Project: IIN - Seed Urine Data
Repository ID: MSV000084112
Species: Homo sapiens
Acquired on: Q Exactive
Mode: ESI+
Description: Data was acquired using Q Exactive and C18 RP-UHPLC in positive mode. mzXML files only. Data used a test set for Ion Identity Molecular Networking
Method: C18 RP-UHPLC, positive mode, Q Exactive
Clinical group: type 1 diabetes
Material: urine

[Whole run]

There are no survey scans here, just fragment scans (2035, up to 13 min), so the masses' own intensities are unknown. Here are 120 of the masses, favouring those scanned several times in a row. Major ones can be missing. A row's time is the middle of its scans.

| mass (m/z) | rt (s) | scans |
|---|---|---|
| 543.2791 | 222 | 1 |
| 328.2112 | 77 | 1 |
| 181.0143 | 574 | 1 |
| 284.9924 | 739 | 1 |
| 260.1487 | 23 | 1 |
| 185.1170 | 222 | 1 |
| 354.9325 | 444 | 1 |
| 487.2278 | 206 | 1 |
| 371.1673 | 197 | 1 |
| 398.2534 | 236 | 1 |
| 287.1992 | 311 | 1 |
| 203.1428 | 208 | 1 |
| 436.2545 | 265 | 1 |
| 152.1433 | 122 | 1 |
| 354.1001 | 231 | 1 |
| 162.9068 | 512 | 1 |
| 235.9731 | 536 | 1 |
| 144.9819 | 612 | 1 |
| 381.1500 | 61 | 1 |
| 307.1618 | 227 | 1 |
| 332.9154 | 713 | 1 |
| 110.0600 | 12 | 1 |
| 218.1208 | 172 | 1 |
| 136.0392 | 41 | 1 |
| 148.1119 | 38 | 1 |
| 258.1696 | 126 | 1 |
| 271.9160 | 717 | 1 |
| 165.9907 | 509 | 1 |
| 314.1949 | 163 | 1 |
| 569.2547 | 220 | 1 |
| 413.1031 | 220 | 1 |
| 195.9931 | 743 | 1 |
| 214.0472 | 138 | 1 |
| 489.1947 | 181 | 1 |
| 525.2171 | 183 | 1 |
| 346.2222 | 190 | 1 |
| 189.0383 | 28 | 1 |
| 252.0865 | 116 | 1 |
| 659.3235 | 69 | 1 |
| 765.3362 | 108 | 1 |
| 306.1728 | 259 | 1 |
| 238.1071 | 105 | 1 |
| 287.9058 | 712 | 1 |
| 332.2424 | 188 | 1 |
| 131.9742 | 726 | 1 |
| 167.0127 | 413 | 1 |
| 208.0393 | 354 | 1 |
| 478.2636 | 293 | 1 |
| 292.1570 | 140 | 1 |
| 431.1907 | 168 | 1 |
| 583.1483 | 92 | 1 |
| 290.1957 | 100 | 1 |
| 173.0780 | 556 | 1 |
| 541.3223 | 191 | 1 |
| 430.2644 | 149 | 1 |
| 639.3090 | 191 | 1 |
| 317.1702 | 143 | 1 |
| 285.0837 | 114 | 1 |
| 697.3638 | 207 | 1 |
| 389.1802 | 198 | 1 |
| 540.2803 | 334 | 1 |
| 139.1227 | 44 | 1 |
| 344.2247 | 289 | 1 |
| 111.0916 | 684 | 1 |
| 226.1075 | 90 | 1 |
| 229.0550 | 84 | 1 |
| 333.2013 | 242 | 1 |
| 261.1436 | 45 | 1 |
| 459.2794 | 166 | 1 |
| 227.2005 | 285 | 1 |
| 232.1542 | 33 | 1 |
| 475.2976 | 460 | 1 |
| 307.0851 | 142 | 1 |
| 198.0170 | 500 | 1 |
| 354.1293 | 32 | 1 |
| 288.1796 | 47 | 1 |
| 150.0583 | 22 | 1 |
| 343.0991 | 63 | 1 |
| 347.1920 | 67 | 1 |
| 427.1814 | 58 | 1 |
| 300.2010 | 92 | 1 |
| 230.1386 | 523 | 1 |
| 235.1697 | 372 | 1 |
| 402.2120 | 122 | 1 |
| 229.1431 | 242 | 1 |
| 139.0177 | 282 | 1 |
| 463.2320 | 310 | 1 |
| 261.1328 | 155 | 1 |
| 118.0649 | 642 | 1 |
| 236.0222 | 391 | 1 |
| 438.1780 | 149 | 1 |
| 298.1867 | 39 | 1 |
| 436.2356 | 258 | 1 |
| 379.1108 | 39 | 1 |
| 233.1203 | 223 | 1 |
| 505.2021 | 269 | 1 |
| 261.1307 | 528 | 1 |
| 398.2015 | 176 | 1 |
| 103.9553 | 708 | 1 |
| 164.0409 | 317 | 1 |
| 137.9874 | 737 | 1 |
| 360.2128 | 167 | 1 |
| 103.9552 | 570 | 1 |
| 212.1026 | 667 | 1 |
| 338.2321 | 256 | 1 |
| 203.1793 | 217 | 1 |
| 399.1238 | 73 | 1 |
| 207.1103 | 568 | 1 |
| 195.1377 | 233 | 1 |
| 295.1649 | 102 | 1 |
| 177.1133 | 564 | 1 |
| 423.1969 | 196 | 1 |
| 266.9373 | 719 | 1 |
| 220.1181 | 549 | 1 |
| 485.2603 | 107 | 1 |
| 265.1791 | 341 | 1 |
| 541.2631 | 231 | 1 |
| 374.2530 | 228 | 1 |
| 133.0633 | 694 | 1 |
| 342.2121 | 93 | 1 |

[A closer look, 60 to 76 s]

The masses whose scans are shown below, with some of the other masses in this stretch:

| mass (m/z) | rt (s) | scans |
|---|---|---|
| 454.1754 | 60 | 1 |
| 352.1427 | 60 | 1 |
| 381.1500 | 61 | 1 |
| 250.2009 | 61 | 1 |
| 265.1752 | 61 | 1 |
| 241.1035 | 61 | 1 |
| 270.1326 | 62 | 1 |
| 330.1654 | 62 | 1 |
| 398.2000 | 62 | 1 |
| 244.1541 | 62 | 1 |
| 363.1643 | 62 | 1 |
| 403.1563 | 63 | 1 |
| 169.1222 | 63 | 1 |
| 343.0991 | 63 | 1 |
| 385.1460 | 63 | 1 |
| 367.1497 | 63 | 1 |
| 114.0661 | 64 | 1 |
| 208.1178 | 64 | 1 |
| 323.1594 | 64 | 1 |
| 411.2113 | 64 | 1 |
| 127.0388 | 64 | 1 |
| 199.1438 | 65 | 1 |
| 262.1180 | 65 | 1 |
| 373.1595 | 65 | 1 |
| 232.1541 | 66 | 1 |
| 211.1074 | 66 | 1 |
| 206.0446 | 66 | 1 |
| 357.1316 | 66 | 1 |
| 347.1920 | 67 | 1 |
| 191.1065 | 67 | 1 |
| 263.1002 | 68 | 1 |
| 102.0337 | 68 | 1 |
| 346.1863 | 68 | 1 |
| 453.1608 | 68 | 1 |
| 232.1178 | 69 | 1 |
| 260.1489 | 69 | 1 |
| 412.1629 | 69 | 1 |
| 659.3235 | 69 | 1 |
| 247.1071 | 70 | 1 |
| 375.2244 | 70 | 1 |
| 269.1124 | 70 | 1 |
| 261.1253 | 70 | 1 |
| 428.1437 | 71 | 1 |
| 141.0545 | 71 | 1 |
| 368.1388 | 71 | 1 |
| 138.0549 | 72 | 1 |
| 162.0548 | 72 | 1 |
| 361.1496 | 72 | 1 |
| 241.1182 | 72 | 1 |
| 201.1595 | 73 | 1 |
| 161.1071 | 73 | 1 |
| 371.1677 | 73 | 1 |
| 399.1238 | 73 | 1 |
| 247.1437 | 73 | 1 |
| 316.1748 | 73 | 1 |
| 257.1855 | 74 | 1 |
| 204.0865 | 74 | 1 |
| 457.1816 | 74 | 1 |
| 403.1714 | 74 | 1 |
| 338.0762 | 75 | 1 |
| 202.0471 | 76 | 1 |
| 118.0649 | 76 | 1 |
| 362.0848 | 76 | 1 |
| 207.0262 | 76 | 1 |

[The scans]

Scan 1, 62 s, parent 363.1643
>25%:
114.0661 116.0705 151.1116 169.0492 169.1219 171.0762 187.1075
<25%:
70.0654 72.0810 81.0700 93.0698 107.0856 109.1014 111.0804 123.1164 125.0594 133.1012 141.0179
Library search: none. No confident formula. By mass alone: 171.0762 C7H11N2O3+, 169.1219 C10H17O2+, 151.1116 C10H15O+, 133.1012 C10H13+, 125.0594 C7H9O2+, 123.1164 C9H15+, 116.0705 C5H10NO2+, 114.0661 C4H8N3O+, 111.0804 C7H11O+, 109.1014 C8H13+, 107.0856 C8H11+, 93.0698 C7H9+, 81.0700 C6H9+, 72.0810 C4H10N+, 70.0654 C4H8N+.

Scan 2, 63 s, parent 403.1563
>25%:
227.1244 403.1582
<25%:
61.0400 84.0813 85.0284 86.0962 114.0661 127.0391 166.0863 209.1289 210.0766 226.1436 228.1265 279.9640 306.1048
C16H28NaO10+; most likely C16H28O10 as [M+Na]+. No structure assigned. This ion alone may not settle the call.
Peaks:
  403.1582 = C16H28NaO10+ (precursor)
  227.1244 = C10H20NaO4+ (loss of C6H8O6)

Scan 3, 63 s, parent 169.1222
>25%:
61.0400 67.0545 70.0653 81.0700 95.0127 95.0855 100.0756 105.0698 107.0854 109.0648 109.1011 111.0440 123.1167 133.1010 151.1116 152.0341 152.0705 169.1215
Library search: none. No confident formula. Losses from the precursor: H2O to 151.1116, 2 H2O to 133.1010, CH2O2 to 123.1167, C2H4O2 to 109.1011. By mass alone: 151.1116 C10H15O+, 123.1167 C9H15+, 111.0440 C6H7O2+, 109.1011 C8H13+, 109.0648 C7H9O+, 107.0854 C8H11+, 100.0756 C5H10NO+, 95.0855 C7H11+, 81.0700 C6H9+, 67.0545 C5H7+.

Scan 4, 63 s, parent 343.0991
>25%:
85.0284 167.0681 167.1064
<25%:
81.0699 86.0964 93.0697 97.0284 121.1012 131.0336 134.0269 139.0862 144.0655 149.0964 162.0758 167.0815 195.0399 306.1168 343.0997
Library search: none. No confident formula. Losses from the precursor: C6H8O6 to 167.0681. By mass alone: 149.0964 C10H13O+, 139.0862 C7H11N2O+, 131.0336 C5H7O4+, 121.1012 C9H13+, 97.0284 C5H5O2+, 93.0697 C7H9+, 86.0964 C5H12N+, 85.0284 C4H5O2+, 81.0699 C6H9+.

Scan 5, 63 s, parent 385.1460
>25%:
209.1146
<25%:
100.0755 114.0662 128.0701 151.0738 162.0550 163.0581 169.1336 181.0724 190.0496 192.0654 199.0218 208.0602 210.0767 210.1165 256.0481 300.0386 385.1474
C16H26NaO9+; most likely C16H26O9 as [M+Na]+. No structure assigned. This ion alone may not settle the call.
Peaks:
  385.1474 = C16H26NaO9+ (precursor)
  209.1146 = C10H18NaO3+ (loss of C6H8O6)
  199.0218 = C6H8NaO6+ (loss of C10H18O3)
  151.0738 = C7H12NaO2+

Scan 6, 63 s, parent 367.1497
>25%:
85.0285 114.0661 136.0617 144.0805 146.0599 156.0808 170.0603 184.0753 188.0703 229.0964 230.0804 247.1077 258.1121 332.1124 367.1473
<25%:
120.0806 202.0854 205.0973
C17H23N2O7+; most likely C17H22N2O7 as [M+H]+. No structure assigned.
Peaks:
  367.1473 = C17H23N2O7+ (precursor)
  332.1124 = C17H18NO6+ (loss of H2O + NH3)
  258.1121 = C15H16NO3+ (loss of C2H7NO4)
  247.1077 = C13H15N2O3+ (loss of C4H8O4)
  230.0804 = C13H12NO3+ (loss of C4H11NO4)
  229.0964 = C13H13N2O2+ (loss of C4H10O5)
  205.0973 = C11H13N2O2+ (loss of C6H10O5)
  202.0854 = C12H12NO2+ (loss of C5H11NO5)
  188.0703 = C11H10NO2+ (loss of C6H13NO5)
  184.0753 = C12H10NO+ (loss of C5H13NO6)
  170.0603 = C11H8NO+ (loss of C6H15NO6)
  156.0808 = C11H10N+
  146.0599 = C9H8NO+
  144.0805 = C10H10N+
  120.0806 = C8H10N+
  85.0285 = C4H5O2+

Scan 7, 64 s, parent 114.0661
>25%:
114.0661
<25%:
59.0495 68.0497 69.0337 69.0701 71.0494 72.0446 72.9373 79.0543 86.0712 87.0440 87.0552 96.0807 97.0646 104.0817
Tentatively Creatinine, CN1CC(=O)NC1=N (C4H7N3O, [M+H]+).
Peaks:
  114.0661 = C4H8N3O+ (precursor)
  87.0552 = C3H7N2O+ (loss of HCN)
  86.0712 = C3H8N3+ (loss of CO)
  72.0446 = C3H6NO+ (loss of CH2N2)
  59.0495 = C3H7O+ (loss of CHN3)
Possible structures (probability):
  0.51 Creatinine, CN1CC(=O)NC1=N as [M+H]+
  0.07 Creatine, CN(CC(=O)O)C(=N)N as [M+H-H2O]+
  0.42 other

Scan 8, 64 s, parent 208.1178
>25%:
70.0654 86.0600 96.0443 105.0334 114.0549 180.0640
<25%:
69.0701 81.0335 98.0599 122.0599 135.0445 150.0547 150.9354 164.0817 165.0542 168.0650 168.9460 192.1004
C8H18NO5+; most likely C8H17NO5 as [M+H]+. No structure assigned. This scan alone may not settle the call.
Peaks:
  122.0599 = C7H8NO+
  114.0549 = C5H8NO2+
  105.0334 = C7H5O+
  98.0599 = C5H8NO+
  96.0443 = C5H6NO+
  86.0600 = C4H8NO+ (loss of C4H10O4)
  81.0335 = C5H5O+
  70.0654 = C4H8N+ (loss of C4H10O5)
  69.0701 = C5H9+ (loss of C3H9NO5)

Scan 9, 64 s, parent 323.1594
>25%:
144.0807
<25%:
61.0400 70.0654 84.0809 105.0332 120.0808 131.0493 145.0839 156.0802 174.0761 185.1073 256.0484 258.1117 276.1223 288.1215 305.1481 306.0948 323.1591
C16H23N2O5+; most likely C16H22N2O5 as [M+H]+. No structure assigned.
Peaks:
  323.1591 = C16H23N2O5+ (precursor)
  276.1223 = C15H18NO4+ (loss of CH5NO)
  185.1073 = C12H13N2+ (loss of C4H10O5)
  174.0761 = C7H12NO4+ (loss of C9H11NO)
  156.0802 = C11H10N+ (loss of C5H13NO5)
  144.0807 = C10H10N+ (loss of C6H13NO5)
  120.0808 = C8H10N+
  105.0332 = C7H5O+

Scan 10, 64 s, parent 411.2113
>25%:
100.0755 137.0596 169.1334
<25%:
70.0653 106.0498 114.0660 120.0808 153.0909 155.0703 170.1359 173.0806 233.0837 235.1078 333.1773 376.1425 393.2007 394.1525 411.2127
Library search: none. Formula candidates: C20H31N2O7+, score 0.45; C19H28N6NaO3+, score 0.10. Losses from the precursor: H2O to 393.2007. By mass alone: 173.0806 C8H13O4+, 169.1334 C9H17N2O+, 155.0703 C8H11O3+, 120.0808 C8H10N+, 114.0660 C4H8N3O+, 106.0498 C3H8NO3+, 100.0755 C5H10NO+.

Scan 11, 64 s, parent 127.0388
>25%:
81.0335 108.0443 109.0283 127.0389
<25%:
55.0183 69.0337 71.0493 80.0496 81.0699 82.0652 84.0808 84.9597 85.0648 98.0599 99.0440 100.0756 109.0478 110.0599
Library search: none. No confident formula. Losses from the precursor: H2O to 109.0283, CO to 99.0440, CH2O2 to 81.0335. By mass alone: 109.0283 C6H5O2+, 99.0440 C5H7O2+, 81.0335 C5H5O+, 71.0493 C4H7O+, 69.0337 C4H5O+, 55.0183 C3H3O+.

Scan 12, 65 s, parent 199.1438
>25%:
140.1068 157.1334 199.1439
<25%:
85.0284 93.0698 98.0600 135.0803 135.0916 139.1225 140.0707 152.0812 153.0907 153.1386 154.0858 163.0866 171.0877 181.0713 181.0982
Ion formula C10H19N2O2+; adduct and structure open.
Peaks:
  199.1439 = C10H19N2O2+ (precursor)
  157.1334 = C8H17N2O+ (loss of C2H2O)
  154.0858 = C8H12NO2+ (loss of C2H7N)
  153.1386 = C9H17N2+ (loss of CH2O2)
  153.0907 = C9H13O2+ (loss of CH6N2)
  140.1068 = C8H14NO+ (loss of C2H5NO)
  140.0707 = C7H10NO2+ (loss of C3H9N)
  139.1225 = C8H15N2+ (loss of C2H4O2)
  135.0916 = C8H11N2+
  135.0803 = C9H11O+
  98.0600 = C5H8NO+ (loss of C5H11NO)
  93.0698 = C7H9+ (loss of C3H10N2O2)
  85.0284 = C4H5O2+ (loss of C6H14N2)

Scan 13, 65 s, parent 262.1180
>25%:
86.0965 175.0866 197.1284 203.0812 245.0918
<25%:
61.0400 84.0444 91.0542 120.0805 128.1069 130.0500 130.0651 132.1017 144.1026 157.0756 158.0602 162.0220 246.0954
Ion formula C13H16N3O3+; adduct and structure open.
Peaks:
  245.0918 = C13H13N2O3+ (loss of NH3)
  203.0812 = C11H11N2O2+ (loss of C2H5NO)
  175.0866 = C10H11N2O+ (loss of C3H5NO2)
  158.0602 = C10H8NO+ (loss of C3H8N2O2)
  157.0756 = C10H9N2+ (loss of C3H7NO3)
  130.0651 = C9H8N+ (loss of C4H8N2O3)
  130.0500 = C5H8NO3+ (loss of C8H8N2)
  120.0805 = C8H10N+ (loss of C5H6N2O3)
  91.0542 = C7H7+ (loss of C6H9N3O3)
  86.0965 = C5H12N+ (loss of C8H4N2O3)
  84.0444 = C4H6NO+ (loss of C9H10N2O2)

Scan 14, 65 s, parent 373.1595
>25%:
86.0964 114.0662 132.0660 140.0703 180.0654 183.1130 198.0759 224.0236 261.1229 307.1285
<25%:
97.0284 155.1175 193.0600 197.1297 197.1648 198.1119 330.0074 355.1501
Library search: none. Formula candidates: C16H25N2O8+, score 0.69. Top candidate: [M+H]+ of C16H24N2O8. Assuming C16H25N2O8+: peaks explained: 355.1501 C16H23N2O7+, 307.1285 C15H19N2O5+, 261.1229 C14H17N2O3+, 198.1119 C10H16NO3+, 198.0759 C9H12NO4+, 197.1648 C11H21N2O+, 193.0600 C9H9N2O3+, 183.1130 C9H15N2O2+, 180.0654 C9H10NO3+, 155.1175 C8H15N2O+, 140.0703 C7H10NO2+, 132.0660 C5H10NO3+, 97.0284 C5H5O2+, 86.0964 C5H12N+. Losses from the precursor: H2O to 355.1501.

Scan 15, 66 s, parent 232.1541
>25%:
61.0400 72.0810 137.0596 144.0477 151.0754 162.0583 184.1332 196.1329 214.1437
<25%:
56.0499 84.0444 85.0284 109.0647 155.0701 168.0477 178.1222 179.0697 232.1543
Ion formula C11H22NO4+; adduct and structure open.
Peaks:
  232.1543 = C11H22NO4+ (precursor)
  214.1437 = C11H20NO3+ (loss of H2O)
  196.1329 = C11H18NO2+ (loss of 2 H2O)
  184.1332 = C10H18NO2+ (loss of CH4O2)
  178.1222 = C11H16NO+ (loss of 3 H2O)
  155.0701 = C8H11O3+
  151.0754 = C9H11O2+
  137.0596 = C8H9O2+
  109.0647 = C7H9O+
  85.0284 = C4H5O2+ (loss of C7H17NO2)
  84.0444 = C4H6NO+ (loss of C7H16O3)
  72.0810 = C4H10N+ (loss of C7H12O4)
  56.0499 = C3H6N+ (loss of C8H16O4)

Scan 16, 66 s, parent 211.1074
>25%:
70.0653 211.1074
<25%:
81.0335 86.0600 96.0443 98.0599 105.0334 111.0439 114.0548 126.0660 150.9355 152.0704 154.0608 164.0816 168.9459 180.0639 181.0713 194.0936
[M+H]+ of C10H14N2O3; a weak lead is Cyclic-Pro-hyp, O=C1C2CC(O)CN2C(=O)C2CCCN12 or something close to it.
Peaks:
  211.1074 = C10H15N2O3+ (precursor)
  152.0704 = C8H10NO2+ (loss of C2H5NO)
  114.0548 = C5H8NO2+ (loss of C5H7NO)
  111.0439 = C6H7O2+ (loss of C4H8N2O)
  105.0334 = C7H5O+ (loss of C3H10N2O2)
  98.0599 = C5H8NO+ (loss of C5H7NO2)
  96.0443 = C5H6NO+ (loss of C5H9NO2)
  86.0600 = C4H8NO+ (loss of C6H7NO2)
  81.0335 = C5H5O+ (loss of C5H10N2O2)
  70.0653 = C4H8N+ (loss of C6H7NO3)

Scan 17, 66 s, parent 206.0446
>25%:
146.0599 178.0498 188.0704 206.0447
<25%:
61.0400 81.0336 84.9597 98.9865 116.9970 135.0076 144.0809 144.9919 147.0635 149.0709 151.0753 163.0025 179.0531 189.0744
Ion formula C10H8NO4+; adduct and structure open. Possibly formed in the source.
Peaks:
  206.0447 = C10H8NO4+ (precursor)
  178.0498 = C9H8NO3+ (loss of CO)
  81.0336 = C5H5O+ (loss of C5H3NO3)

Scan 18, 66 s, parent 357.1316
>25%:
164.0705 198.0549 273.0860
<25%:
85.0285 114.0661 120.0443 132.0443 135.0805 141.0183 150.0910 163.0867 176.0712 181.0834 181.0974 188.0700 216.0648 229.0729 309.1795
Reads as calcium adduct ion (CaC11H27NO9+).

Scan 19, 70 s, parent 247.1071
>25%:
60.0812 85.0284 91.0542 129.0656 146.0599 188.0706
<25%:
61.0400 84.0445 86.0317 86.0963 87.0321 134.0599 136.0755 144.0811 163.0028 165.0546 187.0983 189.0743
Ion formula C13H15N2O3+; adduct and structure open.
Peaks:
  188.0706 = C11H10NO2+ (loss of C2H5NO)
  165.0546 = C9H9O3+ (loss of C4H6N2)
  146.0599 = C9H8NO+ (loss of C4H7NO2)
  144.0811 = C10H10N+ (loss of C3H5NO3)
  136.0755 = C8H10NO+ (loss of C5H5NO2)
  134.0599 = C8H8NO+ (loss of C5H7NO2)
  129.0656 = C5H9N2O2+ (loss of C8H6O)
  91.0542 = C7H7+ (loss of C6H8N2O3)
  85.0284 = C4H5O2+ (loss of C9H10N2O)
  84.0445 = C4H6NO+ (loss of C9H9NO2)
  60.0812 = C3H10N+ (loss of C10H5NO3)

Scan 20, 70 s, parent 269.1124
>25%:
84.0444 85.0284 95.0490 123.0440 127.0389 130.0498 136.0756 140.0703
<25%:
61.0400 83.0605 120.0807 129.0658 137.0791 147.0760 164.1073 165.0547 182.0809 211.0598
C12H17N2O5+; most likely C12H16N2O5 as [M+H]+. No structure assigned.
Peaks:
  211.0598 = C10H11O5+ (loss of C2H6N2)
  182.0809 = C9H12NO3+ (loss of C3H5NO2)
  165.0547 = C9H9O3+ (loss of C3H8N2O2)
  164.1073 = C10H14NO+ (loss of C2H3NO4)
  147.0760 = C5H11N2O3+ (loss of C7H6O2)
  140.0703 = C7H10NO2+ (loss of C5H7NO3)
  136.0756 = C8H10NO+ (loss of C4H7NO4)
  130.0498 = C5H8NO3+ (loss of C7H9NO2)
  129.0658 = C5H9N2O2+ (loss of C7H8O3)
  127.0389 = C6H7O3+ (loss of C6H10N2O2)
  123.0440 = C7H7O2+ (loss of C5H10N2O3)
  120.0807 = C8H10N+ (loss of C4H7NO5)
  95.0490 = C6H7O+ (loss of C6H10N2O4)
  85.0284 = C4H5O2+ (loss of C8H12N2O3)
  84.0444 = C4H6NO+ (loss of C8H11NO4)
  83.0605 = C4H7N2+ (loss of C8H10O5)

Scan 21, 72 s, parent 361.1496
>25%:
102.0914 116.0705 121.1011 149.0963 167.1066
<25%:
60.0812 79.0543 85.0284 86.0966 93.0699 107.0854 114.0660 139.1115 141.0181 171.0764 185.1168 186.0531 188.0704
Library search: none. Formula candidates: C17H21N4O5+, score 0.38. Losses from the precursor: C6H8O6 to 185.1168. By mass alone: 171.0764 C7H11N2O3+, 149.0963 C10H13O+, 141.0181 C6H5O4+, 139.1115 C9H15O+, 121.1011 C9H13+, 116.0705 C5H10NO2+, 114.0660 C4H8N3O+, 107.0854 C8H11+, 102.0914 C5H12NO+, 93.0699 C7H9+, 86.0966 C5H12N+, 85.0284 C4H5O2+, 79.0543 C6H7+, 60.0812 C3H10N+. Commonly read as 86.0966 (leucine or isoleucine immonium), 85.0284 (the acylcarnitine marker), though other structures fit.

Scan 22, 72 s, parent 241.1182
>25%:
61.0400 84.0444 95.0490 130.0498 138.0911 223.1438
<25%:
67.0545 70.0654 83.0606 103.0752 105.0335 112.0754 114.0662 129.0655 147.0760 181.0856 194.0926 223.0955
Tentatively CC=CC=CC(=O)NC(CCC(N)=O)C(=O)O (C11H16N2O4, [M+H]+).
Peaks:
  181.0856 = C10H13O3+ (loss of CH4N2O)
  147.0760 = C5H11N2O3+ (loss of C6H6O)
  138.0911 = C8H12NO+ (loss of C3H5NO3)
  130.0498 = C5H8NO3+ (loss of C6H9NO)
  129.0655 = C5H9N2O2+ (loss of C6H8O2)
  112.0754 = C6H10NO+ (loss of C5H7NO3)
  105.0335 = C7H5O+ (loss of C4H12N2O3)
  103.0752 = C5H11O2+ (loss of C6H6N2O2)
  95.0490 = C6H7O+ (loss of C5H10N2O3)
  84.0444 = C4H6NO+ (loss of C7H11NO3)
  83.0606 = C4H7N2+ (loss of C7H10O4)
  70.0654 = C4H8N+ (loss of C7H9NO4)
  67.0545 = C5H7+ (loss of C6H10N2O4)
Possible structures for C11H16N2O4 [M+H]+ (probability):
  0.66 CC=CC=CC(=O)NC(CCC(N)=O)C(=O)O
  0.34 other

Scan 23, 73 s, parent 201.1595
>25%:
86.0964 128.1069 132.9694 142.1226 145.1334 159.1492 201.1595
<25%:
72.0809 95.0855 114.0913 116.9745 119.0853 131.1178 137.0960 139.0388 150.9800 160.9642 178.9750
C10H21N2O2+; most likely C10H20N2O2 as [M+H]+. No structure assigned.
Peaks:
  201.1595 = C10H21N2O2+ (precursor)
  159.1492 = C8H19N2O+ (loss of C2H2O)
  145.1334 = C7H17N2O+ (loss of C3H4O)
  142.1226 = C8H16NO+ (loss of C2H5NO)
  137.0960 = C9H13O+
  131.1178 = C6H15N2O+ (loss of C4H6O)
  128.1069 = C7H14NO+ (loss of C3H7NO)
  119.0853 = C9H11+
  114.0913 = C6H12NO+ (loss of C4H9NO)
  95.0855 = C7H11+ (loss of C3H10N2O2)
  86.0964 = C5H12N+ (loss of C5H9NO2)
  72.0809 = C4H10N+ (loss of C6H11NO2)

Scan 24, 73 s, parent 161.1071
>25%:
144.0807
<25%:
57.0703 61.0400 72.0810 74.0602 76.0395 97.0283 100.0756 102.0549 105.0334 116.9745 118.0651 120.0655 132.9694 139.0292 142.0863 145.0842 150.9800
Best ion formula, uncertain: C10H13N2+. This ion alone may not settle the call.
Peaks:
  144.0807 = C10H10N+ (loss of NH3)

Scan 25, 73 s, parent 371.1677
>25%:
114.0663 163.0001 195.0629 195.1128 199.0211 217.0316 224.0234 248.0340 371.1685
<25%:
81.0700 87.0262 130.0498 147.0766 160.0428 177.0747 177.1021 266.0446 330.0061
Best ion formula, uncertain: C16H28NaO8+.

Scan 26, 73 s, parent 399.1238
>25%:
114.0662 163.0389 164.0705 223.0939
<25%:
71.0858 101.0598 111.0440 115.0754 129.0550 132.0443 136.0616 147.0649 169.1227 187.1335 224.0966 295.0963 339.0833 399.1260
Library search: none. No confident formula. By mass alone: 169.1227 C10H17O2+, 136.0616 C5H6N5+, 129.0550 C6H9O3+, 115.0754 C6H11O2+, 114.0662 C4H8N3O+, 111.0440 C6H7O2+, 101.0598 C5H9O2+, 71.0858 C5H11+.

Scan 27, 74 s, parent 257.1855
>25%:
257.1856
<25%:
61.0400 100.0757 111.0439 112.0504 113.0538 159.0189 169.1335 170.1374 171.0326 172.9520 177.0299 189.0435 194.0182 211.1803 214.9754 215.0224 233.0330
Ion formula C13H25N2O3+; adduct and structure open. This scan alone may not settle the call.

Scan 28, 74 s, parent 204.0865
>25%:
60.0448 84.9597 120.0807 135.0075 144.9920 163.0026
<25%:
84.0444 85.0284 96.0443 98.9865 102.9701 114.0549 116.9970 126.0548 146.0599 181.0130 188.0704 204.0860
Best ion formula, uncertain: C8H14NO5+. Some main peaks are unassigned, so the spectrum may be mixed.

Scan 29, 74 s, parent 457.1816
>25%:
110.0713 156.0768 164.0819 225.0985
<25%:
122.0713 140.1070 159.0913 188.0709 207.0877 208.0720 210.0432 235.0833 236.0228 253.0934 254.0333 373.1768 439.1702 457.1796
[M+H]+ of C21H24N6O6; a weak lead is NC(CC(=O)O)C(=O)NC(Cc1cnc[nH]1)C(=O)NC(Cc1c[nH]c2ccccc12)C(=O)O or something close to it.
Peaks:
  457.1796 = C21H25N6O6+ (precursor)
  253.0934 = C10H13N4O4+
  235.0833 = C10H11N4O3+
  225.0985 = C9H13N4O3+
  208.0720 = C9H10N3O3+
  207.0877 = C9H11N4O2+
  188.0709 = C11H10NO2+
  164.0819 = C8H10N3O+
  159.0913 = C10H11N2+
  156.0768 = C6H10N3O2+
  140.1070 = C8H14NO+
  122.0713 = C6H8N3+
  110.0713 = C5H8N3+
Possible structures for C21H24N6O6 [M+H]+ (probability):
  0.36 NC(CC(=O)O)C(=O)NC(Cc1cnc[nH]1)C(=O)NC(Cc1c[nH]c2ccccc12)C(=O)O
  0.03 NC(Cc1c[nH]c2ccccc12)C(=O)NC(CC(=O)O)C(=O)NC(Cc1cnc[nH]1)C(=O)O
  0.61 other

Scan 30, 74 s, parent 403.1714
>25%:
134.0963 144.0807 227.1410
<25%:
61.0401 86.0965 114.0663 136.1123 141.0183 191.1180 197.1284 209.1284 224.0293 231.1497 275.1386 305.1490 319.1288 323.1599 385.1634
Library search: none. Formula candidates: C18H23N6O5+, score 0.15. By mass alone: 144.0807 C10H10N+, 141.0183 C6H5O4+, 136.1123 C9H14N+, 134.0963 C9H12N+, 114.0663 C4H8N3O+, 86.0965 C5H12N+.

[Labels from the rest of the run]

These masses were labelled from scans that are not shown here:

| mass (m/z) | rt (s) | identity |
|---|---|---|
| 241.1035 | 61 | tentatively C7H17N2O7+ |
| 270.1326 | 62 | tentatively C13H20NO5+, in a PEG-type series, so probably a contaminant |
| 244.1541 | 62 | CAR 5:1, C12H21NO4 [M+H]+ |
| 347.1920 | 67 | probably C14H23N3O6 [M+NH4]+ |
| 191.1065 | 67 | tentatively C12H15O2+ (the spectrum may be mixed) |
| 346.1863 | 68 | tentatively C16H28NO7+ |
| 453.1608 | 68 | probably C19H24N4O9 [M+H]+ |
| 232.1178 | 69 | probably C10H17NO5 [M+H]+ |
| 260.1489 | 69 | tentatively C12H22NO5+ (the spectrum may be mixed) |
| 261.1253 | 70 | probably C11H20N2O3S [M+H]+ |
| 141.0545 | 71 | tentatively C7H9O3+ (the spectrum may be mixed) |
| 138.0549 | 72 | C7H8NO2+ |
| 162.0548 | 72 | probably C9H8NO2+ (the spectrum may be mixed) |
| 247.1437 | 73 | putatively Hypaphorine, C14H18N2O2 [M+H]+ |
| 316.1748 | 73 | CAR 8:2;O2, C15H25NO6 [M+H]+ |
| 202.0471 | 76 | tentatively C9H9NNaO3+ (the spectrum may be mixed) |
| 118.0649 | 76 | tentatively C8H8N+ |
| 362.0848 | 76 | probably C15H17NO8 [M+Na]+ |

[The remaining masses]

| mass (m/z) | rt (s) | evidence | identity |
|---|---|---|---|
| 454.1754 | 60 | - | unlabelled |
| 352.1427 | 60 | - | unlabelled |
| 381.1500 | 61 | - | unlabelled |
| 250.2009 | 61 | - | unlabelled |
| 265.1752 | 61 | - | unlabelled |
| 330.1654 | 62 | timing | probably [M+H]+ of the molecule that gives 347.1920 (C14H23N3O6) |
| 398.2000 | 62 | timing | probably [M+NH4]+ of the molecule that gives 403.1563 (C16H28O10) |
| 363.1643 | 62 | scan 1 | unlabelled |
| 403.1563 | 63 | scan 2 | probably C16H28O10 [M+Na]+ |
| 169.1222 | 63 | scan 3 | unlabelled |
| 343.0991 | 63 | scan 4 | unlabelled |
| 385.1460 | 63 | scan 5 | probably C16H26O9 [M+Na]+ |
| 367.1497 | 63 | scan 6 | probably C17H22N2O7 [M+H]+ |
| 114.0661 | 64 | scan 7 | tentatively Creatinine, C4H7N3O [M+H]+ |
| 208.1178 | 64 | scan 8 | probably C8H17NO5 [M+H]+ |
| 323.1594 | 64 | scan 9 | probably C16H22N2O5 [M+H]+ |
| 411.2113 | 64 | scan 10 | unlabelled |
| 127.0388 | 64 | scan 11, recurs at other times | unlabelled (perhaps background, or a peak's tail) |
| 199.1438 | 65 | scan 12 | C10H19N2O2+ |
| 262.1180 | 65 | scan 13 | C13H16N3O3+ |
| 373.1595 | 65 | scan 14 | unlabelled |
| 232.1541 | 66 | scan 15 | C11H22NO4+ |
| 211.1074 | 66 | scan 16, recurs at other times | tentatively Cyclic-Pro-hyp or an isomer, C10H14N2O3 [M+H]+ (perhaps background, or a peak's tail) |
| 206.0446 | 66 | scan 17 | C10H8NO4+ |
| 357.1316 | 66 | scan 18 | probably a calcium adduct ion |
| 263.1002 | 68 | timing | probably [M+Na]+ of the molecule that gives 241.1182 (tentatively CC=CC=CC(=O)NC(CCC(N)=O)C(=O)O) |
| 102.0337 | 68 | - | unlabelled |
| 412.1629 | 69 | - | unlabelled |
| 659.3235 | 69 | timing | probably [2M+H]+ of the molecule that gives 347.1920 (C14H23N3O6) |
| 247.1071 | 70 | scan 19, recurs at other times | C13H15N2O3+ (perhaps background, or a peak's tail) |
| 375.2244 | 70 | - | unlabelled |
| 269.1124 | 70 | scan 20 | probably C12H16N2O5 [M+H]+ |
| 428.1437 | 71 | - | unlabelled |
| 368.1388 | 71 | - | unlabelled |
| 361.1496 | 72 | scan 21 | unlabelled |
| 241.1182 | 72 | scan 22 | tentatively CC=CC=CC(=O)NC(CCC(N)=O)C(=O)O, C11H16N2O4 [M+H]+ |
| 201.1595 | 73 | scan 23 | probably C10H20N2O2 [M+H]+ |
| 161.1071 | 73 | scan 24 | tentatively C10H13N2+ |
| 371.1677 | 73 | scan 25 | tentatively C16H28NaO8+ |
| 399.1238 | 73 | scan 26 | unlabelled |
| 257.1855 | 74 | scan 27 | probably C13H25N2O3+ |
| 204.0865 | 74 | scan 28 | tentatively C8H14NO5+ (the spectrum may be mixed) |
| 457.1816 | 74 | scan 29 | tentatively NC(CC(=O)O)C(=O)NC(Cc1cnc[nH]1)C(=O)NC(Cc1c[nH]c2ccccc12)C(=O)O or an isomer, C21H24N6O6 [M+H]+ |
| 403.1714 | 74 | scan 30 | unlabelled |
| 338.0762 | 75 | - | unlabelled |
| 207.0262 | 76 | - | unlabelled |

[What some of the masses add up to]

- At 63 s, 2 masses probably come from one molecule, C16H28O10: 403.1563 [M+Na]+ and 398.2000 [M+NH4]+.
- At 67 s, 3 masses probably come from one molecule, C14H23N3O6: 347.1920 [M+NH4]+, 330.1654 [M+H]+ and 659.3235 [2M+H]+.
- At 72 s, 2 masses probably come from one molecule, tentatively CC=CC=CC(=O)NC(CCC(N)=O)C(=O)O (C11H16N2O4): 241.1182 [M+H]+ and 263.1002 [M+Na]+.